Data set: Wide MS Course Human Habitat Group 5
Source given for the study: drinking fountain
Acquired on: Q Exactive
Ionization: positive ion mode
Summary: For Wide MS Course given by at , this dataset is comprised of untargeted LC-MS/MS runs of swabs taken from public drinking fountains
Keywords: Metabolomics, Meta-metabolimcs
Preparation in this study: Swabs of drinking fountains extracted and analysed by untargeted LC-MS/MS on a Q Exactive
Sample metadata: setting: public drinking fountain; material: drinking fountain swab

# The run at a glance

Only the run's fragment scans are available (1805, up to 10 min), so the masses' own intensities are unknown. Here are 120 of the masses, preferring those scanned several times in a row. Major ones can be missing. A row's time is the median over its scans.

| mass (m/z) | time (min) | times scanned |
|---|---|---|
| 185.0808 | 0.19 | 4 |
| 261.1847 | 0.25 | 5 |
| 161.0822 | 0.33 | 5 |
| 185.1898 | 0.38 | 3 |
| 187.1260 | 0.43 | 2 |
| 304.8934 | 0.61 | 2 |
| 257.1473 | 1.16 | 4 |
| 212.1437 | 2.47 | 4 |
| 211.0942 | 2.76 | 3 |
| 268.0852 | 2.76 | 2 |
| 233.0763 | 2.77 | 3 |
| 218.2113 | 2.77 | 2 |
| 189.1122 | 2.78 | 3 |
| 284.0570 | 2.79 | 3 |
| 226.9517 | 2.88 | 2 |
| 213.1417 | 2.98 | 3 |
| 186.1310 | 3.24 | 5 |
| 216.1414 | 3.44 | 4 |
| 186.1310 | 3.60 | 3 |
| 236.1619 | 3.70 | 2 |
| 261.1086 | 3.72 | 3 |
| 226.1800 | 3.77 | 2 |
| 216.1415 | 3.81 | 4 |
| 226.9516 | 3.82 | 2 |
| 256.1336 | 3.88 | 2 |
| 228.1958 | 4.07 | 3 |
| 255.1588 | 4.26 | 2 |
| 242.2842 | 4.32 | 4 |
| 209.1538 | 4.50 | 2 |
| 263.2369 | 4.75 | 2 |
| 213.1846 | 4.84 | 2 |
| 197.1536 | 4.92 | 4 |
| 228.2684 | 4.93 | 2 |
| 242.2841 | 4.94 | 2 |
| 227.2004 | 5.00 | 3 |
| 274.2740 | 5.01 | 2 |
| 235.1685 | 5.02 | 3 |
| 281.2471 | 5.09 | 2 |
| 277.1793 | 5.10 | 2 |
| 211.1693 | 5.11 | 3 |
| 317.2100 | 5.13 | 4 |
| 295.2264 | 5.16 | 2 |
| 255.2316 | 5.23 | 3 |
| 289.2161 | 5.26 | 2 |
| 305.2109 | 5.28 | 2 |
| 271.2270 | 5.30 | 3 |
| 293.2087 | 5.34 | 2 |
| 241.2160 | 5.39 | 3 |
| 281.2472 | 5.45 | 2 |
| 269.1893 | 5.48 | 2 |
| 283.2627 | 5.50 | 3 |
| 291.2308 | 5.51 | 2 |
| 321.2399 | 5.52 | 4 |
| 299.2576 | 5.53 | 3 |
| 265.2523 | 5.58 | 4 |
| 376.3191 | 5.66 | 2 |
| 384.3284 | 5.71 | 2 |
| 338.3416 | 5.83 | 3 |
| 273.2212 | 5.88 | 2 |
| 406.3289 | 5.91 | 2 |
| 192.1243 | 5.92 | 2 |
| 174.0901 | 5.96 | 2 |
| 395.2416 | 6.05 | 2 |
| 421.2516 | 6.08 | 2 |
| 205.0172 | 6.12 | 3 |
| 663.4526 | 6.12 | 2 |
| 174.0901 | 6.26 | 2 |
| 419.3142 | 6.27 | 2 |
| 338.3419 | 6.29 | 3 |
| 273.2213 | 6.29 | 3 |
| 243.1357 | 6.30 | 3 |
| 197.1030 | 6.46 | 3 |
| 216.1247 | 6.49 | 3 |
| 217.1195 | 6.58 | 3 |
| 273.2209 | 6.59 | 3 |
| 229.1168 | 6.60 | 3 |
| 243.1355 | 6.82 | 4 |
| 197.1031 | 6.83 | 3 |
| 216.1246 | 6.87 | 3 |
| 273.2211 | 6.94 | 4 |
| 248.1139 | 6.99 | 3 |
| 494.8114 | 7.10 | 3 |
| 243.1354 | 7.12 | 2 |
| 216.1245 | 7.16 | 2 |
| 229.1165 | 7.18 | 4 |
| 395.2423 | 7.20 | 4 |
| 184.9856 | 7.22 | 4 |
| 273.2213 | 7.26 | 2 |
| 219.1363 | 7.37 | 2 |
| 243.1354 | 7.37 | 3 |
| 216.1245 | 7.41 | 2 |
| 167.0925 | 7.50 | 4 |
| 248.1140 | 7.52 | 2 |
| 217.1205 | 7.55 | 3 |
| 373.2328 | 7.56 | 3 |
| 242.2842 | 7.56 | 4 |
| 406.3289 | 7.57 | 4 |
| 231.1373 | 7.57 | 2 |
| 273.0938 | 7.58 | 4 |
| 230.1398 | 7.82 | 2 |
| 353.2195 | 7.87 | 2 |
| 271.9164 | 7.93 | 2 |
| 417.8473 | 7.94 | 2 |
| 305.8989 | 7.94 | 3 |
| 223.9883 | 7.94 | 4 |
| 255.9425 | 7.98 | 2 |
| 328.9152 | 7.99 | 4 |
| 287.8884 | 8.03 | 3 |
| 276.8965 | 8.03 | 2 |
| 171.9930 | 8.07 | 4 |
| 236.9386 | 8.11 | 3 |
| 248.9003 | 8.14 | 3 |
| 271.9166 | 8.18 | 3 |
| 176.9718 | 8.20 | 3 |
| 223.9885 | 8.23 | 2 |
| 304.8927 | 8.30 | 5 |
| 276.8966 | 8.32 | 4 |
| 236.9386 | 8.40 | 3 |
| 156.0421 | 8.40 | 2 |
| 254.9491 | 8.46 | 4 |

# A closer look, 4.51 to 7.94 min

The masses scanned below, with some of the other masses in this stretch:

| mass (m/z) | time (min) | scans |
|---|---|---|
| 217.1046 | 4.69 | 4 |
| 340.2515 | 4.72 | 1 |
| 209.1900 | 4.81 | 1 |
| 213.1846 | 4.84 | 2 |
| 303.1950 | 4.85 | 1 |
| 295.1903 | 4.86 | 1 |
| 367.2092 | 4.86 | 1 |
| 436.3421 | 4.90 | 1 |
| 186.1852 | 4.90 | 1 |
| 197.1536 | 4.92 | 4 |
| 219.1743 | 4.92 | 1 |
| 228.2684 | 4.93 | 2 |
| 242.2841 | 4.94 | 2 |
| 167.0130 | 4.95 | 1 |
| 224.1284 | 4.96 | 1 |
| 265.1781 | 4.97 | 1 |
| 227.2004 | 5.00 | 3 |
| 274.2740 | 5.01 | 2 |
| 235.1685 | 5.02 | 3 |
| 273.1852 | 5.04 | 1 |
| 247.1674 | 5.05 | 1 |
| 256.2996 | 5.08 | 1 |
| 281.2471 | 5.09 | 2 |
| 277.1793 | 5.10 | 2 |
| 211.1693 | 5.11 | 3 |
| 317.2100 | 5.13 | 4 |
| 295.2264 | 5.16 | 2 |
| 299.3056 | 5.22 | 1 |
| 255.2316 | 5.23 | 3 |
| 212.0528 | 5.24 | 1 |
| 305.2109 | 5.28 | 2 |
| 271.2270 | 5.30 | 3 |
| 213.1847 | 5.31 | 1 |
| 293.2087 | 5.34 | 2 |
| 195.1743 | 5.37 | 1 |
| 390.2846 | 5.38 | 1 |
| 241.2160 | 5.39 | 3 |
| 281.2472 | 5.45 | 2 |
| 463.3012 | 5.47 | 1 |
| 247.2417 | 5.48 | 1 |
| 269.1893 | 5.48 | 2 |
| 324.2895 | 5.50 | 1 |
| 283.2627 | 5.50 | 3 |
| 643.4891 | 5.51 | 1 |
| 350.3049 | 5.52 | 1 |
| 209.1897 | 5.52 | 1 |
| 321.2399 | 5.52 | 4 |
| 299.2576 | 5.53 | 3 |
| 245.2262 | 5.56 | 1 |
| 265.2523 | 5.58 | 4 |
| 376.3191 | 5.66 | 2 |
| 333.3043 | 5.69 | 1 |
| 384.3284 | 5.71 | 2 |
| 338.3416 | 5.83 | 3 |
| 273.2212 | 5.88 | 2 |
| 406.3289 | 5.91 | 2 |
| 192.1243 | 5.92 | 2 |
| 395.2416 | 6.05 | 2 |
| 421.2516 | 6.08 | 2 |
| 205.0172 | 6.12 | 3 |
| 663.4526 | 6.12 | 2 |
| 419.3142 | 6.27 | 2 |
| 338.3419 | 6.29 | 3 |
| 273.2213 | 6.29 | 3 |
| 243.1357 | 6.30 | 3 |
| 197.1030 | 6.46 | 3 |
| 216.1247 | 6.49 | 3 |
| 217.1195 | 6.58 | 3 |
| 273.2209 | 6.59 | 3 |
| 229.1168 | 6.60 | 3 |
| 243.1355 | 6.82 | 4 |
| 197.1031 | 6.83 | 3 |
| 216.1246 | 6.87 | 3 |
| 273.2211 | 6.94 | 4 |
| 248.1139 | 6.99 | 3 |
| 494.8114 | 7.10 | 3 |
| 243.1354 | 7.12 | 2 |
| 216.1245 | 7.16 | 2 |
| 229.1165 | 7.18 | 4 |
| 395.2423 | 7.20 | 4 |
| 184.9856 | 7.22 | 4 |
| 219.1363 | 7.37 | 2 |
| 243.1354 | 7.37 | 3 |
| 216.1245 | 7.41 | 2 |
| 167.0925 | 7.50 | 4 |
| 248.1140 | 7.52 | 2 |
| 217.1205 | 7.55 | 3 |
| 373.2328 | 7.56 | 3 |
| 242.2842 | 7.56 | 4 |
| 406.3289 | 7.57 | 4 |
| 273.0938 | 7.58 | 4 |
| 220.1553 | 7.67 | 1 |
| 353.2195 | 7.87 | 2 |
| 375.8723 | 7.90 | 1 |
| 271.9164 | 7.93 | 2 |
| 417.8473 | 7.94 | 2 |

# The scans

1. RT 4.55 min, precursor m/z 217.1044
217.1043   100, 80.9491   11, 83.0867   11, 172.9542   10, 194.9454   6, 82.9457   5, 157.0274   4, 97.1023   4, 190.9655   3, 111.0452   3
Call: Reads as inorganic or metal-containing ion. A better scan would help confirm this.

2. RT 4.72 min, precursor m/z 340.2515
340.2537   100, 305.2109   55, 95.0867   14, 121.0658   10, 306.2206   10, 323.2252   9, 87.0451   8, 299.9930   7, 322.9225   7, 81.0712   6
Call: Neutral losses: NH3 to 323.2252. Small ions: 121.0658 C8H9O+. Formula: undetermined. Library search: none.

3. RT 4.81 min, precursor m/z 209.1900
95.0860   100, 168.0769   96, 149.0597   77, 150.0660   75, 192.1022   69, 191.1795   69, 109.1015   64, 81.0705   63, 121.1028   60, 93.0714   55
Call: Ion formula C14H25O+; adduct and structure open. This ion alone may not settle the call.

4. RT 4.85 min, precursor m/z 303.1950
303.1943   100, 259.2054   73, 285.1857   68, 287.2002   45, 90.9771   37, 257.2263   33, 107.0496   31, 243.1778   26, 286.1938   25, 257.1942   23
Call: Neutral losses: H2O to 285.1857, CO2 to 259.2054. Small ions: 107.0496 C7H7O+. Formula: undetermined. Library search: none.

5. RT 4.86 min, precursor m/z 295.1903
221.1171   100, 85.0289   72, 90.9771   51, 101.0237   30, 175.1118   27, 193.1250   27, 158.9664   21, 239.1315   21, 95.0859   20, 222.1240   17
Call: Ion formula C17H27O4+; adduct and structure open.

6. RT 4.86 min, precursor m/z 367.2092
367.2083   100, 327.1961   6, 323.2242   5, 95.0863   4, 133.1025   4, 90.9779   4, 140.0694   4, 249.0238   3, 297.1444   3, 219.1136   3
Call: Tentative composition C18H32NaO6+. This ion alone may not settle the call.

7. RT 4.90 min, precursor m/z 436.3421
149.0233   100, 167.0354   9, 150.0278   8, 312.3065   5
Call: Likely formula C26H42O4 ([M+NH4]+, ion C26H46NO4+). Likely class: Benzene and substituted derivatives.
Chance of each structure for C26H42O4 [M+NH4]+: 0.10 Dinonyl phthalate, CCCCCCCCCOC(=O)c1ccccc1C(=O)OCCCCCCCCC; 0.03 dinonan-2-yl benzene-1,3-dicarboxylate, CCCCCCCC(C)OC(=O)c1cccc(C(=O)OC(C)CCCCCCC)c1; 0.03 Di(2,6-dimethyl-4-heptyl) phthalate, CC(C)CC(CC(C)C)OC(=O)c1ccccc1C(=O)OC(CC(C)C)CC(C)C; 0.84 other
Peaks: 149.0233 C8H5O3+; 167.0354 C8H7O4+

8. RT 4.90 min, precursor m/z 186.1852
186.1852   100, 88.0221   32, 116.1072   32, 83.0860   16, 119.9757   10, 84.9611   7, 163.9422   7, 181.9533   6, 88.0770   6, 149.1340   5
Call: Tentative composition C11H24NO+.

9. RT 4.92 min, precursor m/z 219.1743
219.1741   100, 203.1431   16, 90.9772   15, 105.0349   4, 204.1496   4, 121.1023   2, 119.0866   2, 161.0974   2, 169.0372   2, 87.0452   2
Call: Tentative composition C15H23O+.

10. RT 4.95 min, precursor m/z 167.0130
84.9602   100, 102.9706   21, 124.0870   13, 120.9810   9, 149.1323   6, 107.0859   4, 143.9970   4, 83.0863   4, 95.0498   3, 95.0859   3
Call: Likely calcium adduct ion: CaC5H7N2O2+.

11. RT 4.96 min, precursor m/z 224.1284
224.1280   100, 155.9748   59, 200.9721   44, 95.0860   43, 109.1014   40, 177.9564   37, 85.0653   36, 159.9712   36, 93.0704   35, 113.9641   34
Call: Tentative composition C12H18NO3+. The call may need more than this one scan.

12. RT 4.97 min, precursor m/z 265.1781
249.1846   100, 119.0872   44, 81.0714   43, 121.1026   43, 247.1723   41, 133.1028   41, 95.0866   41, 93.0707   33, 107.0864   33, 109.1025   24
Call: Formula: undetermined. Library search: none.

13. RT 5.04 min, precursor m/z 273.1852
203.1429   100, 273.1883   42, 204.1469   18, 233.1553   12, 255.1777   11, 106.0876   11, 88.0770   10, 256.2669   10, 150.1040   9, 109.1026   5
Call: Tentative composition C18H25O2+.
Peaks: 203.1429 C14H19O+ (loss of C4H6O); 233.1553 C15H21O2+ (loss of C3H4); 273.1883 C18H25O2+ (precursor)

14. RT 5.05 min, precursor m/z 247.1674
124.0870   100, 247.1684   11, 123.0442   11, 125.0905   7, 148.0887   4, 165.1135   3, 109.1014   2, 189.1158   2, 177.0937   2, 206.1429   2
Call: The ion at 124.0870 would be the monomer if this is a proton-bound dimer. Small ions: 124.0870 C6H10N3+, 123.0442 C7H7O2+. Formula: undetermined. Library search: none.

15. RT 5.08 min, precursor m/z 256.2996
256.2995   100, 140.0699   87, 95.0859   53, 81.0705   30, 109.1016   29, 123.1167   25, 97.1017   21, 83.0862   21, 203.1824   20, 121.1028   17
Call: Likely formula C17H34 ([M+NH4]+, ion C17H38N+).

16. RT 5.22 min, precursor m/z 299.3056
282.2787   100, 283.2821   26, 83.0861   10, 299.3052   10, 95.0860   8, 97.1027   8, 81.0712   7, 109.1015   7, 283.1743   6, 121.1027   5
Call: Ion formula C18H39N2O+; adduct and structure open. This ion alone may not settle the call.

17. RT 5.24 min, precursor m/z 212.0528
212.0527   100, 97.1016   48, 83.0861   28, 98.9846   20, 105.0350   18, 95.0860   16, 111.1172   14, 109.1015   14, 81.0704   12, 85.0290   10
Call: Small ions: 85.0290 C4H5O2+. Formula: undetermined. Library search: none.

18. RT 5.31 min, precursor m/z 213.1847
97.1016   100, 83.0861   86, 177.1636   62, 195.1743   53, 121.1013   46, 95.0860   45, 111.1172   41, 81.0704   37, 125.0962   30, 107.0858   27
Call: [M+H]+ of C13H24O2; a weak lead is delta-Tridecalactone, CCCCCCCCC1CCCC(=O)O1 or something close to it. Likely class: Lactones.
Peaks: 81.0704 C6H9+ (loss of C7H16O2); 83.0861 C6H11+ (loss of C7H14O2); 95.0860 C7H11+ (loss of C6H14O2); 97.1016 C7H13+ (loss of C6H12O2); 107.0858 C8H11+; 111.1172 C8H15+ (loss of C5H10O2); 125.0962 C8H13O+ (loss of C5H12O); 177.1636 C13H21+ (loss of 2 H2O); 195.1743 C13H23O+ (loss of H2O)

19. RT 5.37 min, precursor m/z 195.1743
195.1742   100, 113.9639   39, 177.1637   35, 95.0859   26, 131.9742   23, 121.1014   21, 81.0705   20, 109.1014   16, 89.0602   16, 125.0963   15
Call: Comes out with scan 18, and together they fit one molecule, C13H24O2, as [M+H]+ there and [M+H-H2O]+ here. So this ion is probably C13H23O+.
Peaks: 81.0705 C6H9+ (loss of C7H14O); 95.0859 C7H11+ (loss of C6H12O); 109.1014 C8H13+ (loss of C5H10O); 121.1014 C9H13+ (loss of C4H10O); 125.0963 C8H13O+ (loss of C5H10); 177.1637 C13H21+ (loss of H2O); 195.1742 C13H23O+ (precursor)

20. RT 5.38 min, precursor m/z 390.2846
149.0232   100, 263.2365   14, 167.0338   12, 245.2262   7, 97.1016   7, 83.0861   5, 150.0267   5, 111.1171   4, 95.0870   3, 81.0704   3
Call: Small ions: 97.1016 C7H13+, 83.0861 C6H11+. Formula: undetermined. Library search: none.

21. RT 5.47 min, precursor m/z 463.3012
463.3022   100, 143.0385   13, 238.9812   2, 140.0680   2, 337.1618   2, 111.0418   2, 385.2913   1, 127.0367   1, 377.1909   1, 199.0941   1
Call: Tentative composition C25H44NaO6+. This ion alone may not settle the call.

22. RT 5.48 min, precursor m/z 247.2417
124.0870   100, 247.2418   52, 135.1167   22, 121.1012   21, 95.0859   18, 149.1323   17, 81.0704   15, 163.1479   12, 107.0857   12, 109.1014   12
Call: Ion formula C18H31+; adduct and structure open.
Chance of each structure: 0.16 octadeca-7,9,12-trien-6-ol, CCCCCC=CCC=CC=CC(O)CCCCC as [M+H-H2O]+; 0.08 octadeca-9,12,15-trien-8-ol, CCC=CCC=CCC=CC(O)CCCCCCC as [M+H-H2O]+; 0.06 octadeca-3,6,9,12-tetraene, CCC=CCC=CCC=CCC=CCCCCC as [M+H]+; 0.70 other
Peaks: 81.0704 C6H9+ (loss of C12H22); 95.0859 C7H11+ (loss of C11H20); 107.0857 C8H11+ (loss of C10H20); 109.1014 C8H13+ (loss of C10H18); 121.1012 C9H13+ (loss of C9H18); 135.1167 C10H15+ (loss of C8H16); 149.1323 C11H17+ (loss of C7H14); 163.1479 C12H19+ (loss of C6H12); 247.2418 C18H31+ (precursor)

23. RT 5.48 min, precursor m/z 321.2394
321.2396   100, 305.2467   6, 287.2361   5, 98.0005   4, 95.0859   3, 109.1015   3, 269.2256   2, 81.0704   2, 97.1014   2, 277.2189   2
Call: Likely formula C18H34O3 ([M+Na]+, ion C18H34NaO3+).

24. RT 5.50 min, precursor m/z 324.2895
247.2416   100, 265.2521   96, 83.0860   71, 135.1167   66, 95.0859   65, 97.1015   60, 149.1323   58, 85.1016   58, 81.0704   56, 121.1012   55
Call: Ion formula C20H38NO2+; adduct and structure open.
Peaks: 81.0704 C6H9+; 83.0860 C6H11+; 85.1016 C6H13+; 95.0859 C7H11+; 97.1015 C7H13+; 121.1012 C9H13+; 135.1167 C10H15+ (loss of C10H23NO2); 149.1323 C11H17+ (loss of C9H21NO2)

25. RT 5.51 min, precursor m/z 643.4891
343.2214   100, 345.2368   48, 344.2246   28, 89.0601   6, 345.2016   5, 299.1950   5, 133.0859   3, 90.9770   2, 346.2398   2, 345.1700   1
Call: Tentative composition C33H69O11+. What was isolated is the M+2 isotope of that ion.

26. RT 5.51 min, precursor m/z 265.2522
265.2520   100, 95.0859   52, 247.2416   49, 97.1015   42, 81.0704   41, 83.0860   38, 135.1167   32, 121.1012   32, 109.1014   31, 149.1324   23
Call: Ion formula C18H33O+; adduct and structure open. Likely class: Fatty Acyls.
Peaks: 81.0704 C6H9+ (loss of C12H24O); 83.0860 C6H11+ (loss of C12H22O); 95.0859 C7H11+ (loss of C11H22O); 97.1015 C7H13+ (loss of C11H20O); 109.1014 C8H13+ (loss of C10H20O); 121.1012 C9H13+ (loss of C9H20O); 135.1167 C10H15+ (loss of C8H18O); 149.1324 C11H17+ (loss of C7H16O); 265.2520 C18H33O+ (precursor)

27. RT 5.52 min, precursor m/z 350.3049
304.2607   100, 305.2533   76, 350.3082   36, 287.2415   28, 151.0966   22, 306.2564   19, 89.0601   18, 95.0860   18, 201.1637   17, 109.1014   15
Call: Likely formula C22H36O2 ([M+NH4]+, ion C22H40NO2+).

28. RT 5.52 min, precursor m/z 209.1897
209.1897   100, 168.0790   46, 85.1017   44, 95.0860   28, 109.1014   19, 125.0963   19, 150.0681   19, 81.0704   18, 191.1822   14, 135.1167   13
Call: Ion formula C14H25O+; adduct and structure open.
Peaks: 81.0704 C6H9+ (loss of C8H16O); 85.1017 C6H13+ (loss of C8H12O); 95.0860 C7H11+ (loss of C7H14O); 109.1014 C8H13+ (loss of C6H12O); 125.0963 C8H13O+ (loss of C6H12); 135.1167 C10H15+ (loss of C4H10O); 209.1897 C14H25O+ (precursor)

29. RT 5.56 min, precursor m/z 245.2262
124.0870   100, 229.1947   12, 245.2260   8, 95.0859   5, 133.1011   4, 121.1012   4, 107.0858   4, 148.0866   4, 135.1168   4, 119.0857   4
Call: Ion formula C18H29+; adduct and structure open. Much of the strong signal is not assigned to this ion.

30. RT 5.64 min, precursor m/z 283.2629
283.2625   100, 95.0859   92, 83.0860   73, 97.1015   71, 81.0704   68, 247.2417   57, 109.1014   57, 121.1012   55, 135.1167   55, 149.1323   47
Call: [M+H]+ of C18H34O2. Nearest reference: FA 18:1; the fit is partial. The chain is known only by its carbons and double bonds. Belongs to fatty acid.
Peaks: 81.0704 C6H9+; 83.0860 C6H11+; 95.0859 C7H11+ (loss of C11H24O2); 97.1015 C7H13+ (loss of C11H22O2); 109.1014 C8H13+ (loss of C10H22O2); 121.1012 C9H13+; 135.1167 C10H15+; 149.1323 C11H17+; 283.2625 C18H35O2+ (precursor)

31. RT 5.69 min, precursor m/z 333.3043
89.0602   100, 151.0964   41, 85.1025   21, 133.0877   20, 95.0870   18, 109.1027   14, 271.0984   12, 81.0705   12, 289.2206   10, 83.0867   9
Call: Small ions: 89.0602 C4H9O2+, 81.0705 C6H9+. Often a marker: 89.0602 (polyethylene glycol unit); isomers are possible. Formula: undetermined. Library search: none.

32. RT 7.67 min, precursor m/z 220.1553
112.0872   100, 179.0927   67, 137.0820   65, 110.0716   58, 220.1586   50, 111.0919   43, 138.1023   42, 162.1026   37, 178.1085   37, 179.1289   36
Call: Neutral losses: C3H6 to 178.1085. Small ions: 162.1026 C9H12N3+, 112.0872 C5H10N3+, 111.0919 C6H11N2+, 110.0716 C5H8N3+. Often a marker: 110.0716 (histidine immonium); isomers are possible. Formula: undetermined. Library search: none.

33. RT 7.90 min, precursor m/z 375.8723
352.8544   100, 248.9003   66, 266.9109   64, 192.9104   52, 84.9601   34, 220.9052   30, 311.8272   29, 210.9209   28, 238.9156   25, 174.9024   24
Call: Reads as inorganic or metal-containing ion.

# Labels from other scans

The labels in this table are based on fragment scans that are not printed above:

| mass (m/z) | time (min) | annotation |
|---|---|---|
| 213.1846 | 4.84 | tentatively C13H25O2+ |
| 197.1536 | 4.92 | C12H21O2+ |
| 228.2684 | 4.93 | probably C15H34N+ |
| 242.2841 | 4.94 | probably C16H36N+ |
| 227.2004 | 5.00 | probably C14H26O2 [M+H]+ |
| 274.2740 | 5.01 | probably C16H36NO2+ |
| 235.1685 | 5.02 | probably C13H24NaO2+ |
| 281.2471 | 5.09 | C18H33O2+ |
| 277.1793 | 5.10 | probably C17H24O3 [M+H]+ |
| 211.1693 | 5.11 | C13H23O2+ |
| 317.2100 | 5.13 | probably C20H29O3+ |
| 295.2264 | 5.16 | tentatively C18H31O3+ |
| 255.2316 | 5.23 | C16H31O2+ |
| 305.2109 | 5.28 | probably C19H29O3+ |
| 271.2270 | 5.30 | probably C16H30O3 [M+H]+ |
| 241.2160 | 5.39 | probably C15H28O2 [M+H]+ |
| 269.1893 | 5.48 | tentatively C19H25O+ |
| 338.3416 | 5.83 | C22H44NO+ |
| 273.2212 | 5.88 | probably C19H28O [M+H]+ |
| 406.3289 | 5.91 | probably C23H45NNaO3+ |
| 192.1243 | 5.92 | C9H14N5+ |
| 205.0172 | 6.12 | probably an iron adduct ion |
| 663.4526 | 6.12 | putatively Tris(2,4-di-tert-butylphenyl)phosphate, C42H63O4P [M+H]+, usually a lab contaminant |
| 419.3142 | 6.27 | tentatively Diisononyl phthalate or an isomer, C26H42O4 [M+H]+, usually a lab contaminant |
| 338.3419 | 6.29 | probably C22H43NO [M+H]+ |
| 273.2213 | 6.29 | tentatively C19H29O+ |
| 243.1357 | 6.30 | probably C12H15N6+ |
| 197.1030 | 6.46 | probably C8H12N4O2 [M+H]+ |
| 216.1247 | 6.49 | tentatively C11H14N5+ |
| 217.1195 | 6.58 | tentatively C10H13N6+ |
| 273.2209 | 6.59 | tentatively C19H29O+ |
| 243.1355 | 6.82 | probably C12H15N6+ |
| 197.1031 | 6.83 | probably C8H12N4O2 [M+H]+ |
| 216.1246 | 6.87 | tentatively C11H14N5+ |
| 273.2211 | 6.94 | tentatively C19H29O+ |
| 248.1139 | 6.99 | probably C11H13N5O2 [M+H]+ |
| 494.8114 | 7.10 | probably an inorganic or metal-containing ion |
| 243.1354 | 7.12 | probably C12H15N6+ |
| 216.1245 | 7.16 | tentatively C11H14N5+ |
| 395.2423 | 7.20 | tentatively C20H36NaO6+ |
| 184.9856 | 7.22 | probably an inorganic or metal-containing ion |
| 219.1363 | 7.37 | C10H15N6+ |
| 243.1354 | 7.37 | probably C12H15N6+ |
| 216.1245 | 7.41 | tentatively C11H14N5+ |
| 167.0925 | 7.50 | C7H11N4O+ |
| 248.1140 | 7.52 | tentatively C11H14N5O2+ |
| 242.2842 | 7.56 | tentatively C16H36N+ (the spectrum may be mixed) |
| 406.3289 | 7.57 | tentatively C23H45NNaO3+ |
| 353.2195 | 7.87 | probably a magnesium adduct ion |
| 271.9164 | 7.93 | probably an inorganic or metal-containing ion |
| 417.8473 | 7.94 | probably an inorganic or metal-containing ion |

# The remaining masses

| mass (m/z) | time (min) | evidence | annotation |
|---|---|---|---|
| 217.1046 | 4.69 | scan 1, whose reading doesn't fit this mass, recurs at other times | unknown (perhaps background, or a peak's tail) |
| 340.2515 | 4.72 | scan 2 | unknown |
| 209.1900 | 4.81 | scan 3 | probably C14H25O+ |
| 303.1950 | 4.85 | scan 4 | unknown |
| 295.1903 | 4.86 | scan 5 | probably C17H27O4+ |
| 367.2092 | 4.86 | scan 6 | tentatively C18H32NaO6+ |
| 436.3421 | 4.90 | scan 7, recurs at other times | probably C26H42O4 [M+NH4]+ (perhaps background, or a peak's tail) |
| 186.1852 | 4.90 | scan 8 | tentatively C11H24NO+ |
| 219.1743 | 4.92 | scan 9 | tentatively C15H23O+ |
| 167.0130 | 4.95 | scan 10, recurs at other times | probably a calcium adduct ion (perhaps background, or a peak's tail) |
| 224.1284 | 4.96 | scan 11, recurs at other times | tentatively C12H18NO3+ (perhaps background, or a peak's tail) |
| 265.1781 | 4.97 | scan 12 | unknown |
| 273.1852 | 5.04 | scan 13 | tentatively C18H25O2+ |
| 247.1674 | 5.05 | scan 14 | unknown |
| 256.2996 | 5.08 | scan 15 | probably C17H34 [M+NH4]+ |
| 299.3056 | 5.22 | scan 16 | probably C18H39N2O+ |
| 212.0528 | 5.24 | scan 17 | unknown |
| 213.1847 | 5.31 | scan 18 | tentatively delta-Tridecalactone or an isomer, C13H24O2 [M+H]+ |
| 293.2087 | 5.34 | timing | probably [M+Na]+ of the molecule that gives 271.2270 (C16H30O3) |
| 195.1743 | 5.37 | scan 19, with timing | probably [M+H-H2O]+ of the molecule that gives 213.1847 (tentatively delta-Tridecalactone or an isomer) |
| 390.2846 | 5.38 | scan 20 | unknown |
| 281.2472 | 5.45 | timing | probably [M+H-H2O]+ of the molecule that gives 321.2399 (C18H34O3) |
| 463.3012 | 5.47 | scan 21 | tentatively C25H44NaO6+ |
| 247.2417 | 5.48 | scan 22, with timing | probably [M+H-2H2O]+ of the molecule that gives 283.2627 (tentatively FA 18:1 or an isomer) |
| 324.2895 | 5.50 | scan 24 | C20H38NO2+ |
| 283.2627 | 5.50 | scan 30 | tentatively FA 18:1 or an isomer, C18H34O2 [M+H]+ |
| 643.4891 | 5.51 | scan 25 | perhaps an isotope peak of C33H69O11+ |
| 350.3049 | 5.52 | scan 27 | probably C22H36O2 [M+NH4]+ |
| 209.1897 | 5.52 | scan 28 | C14H25O+ |
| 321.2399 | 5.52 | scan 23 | probably C18H34O3 [M+Na]+ |
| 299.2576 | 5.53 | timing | probably [M+H]+ of the molecule that gives 321.2399 (C18H34O3) |
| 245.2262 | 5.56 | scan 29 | probably C18H29+ (the spectrum may be mixed) |
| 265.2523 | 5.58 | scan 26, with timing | probably [M+H-H2O]+ of the molecule that gives 283.2627 (tentatively FA 18:1 or an isomer) |
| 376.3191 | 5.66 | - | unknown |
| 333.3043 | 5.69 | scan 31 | unknown |
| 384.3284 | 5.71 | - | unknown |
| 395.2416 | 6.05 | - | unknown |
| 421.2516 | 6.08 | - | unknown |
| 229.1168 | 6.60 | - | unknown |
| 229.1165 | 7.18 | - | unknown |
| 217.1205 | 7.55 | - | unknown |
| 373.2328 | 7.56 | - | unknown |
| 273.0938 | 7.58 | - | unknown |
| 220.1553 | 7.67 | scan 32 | unknown |
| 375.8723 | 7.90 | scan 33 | probably an inorganic or metal-containing ion |

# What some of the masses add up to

- At 5.30 min, 2 masses probably come from one molecule, C16H30O3: 271.2270 [M+H]+ and 293.2087 [M+Na]+.
- At 5.31 min, 2 masses probably come from one molecule, tentatively delta-Tridecalactone or an isomer (C13H24O2): 213.1847 [M+H]+ and 195.1743 [M+H-H2O]+.
- At 5.50 min, 3 masses probably come from one molecule, tentatively FA 18:1 or an isomer (C18H34O2): 283.2627 [M+H]+, 265.2523 [M+H-H2O]+ and 247.2417 [M+H-2H2O]+.
- At 5.52 min, 3 masses probably come from one molecule, C18H34O3: 321.2399 [M+Na]+, 299.2576 [M+H]+ and 281.2472 [M+H-H2O]+.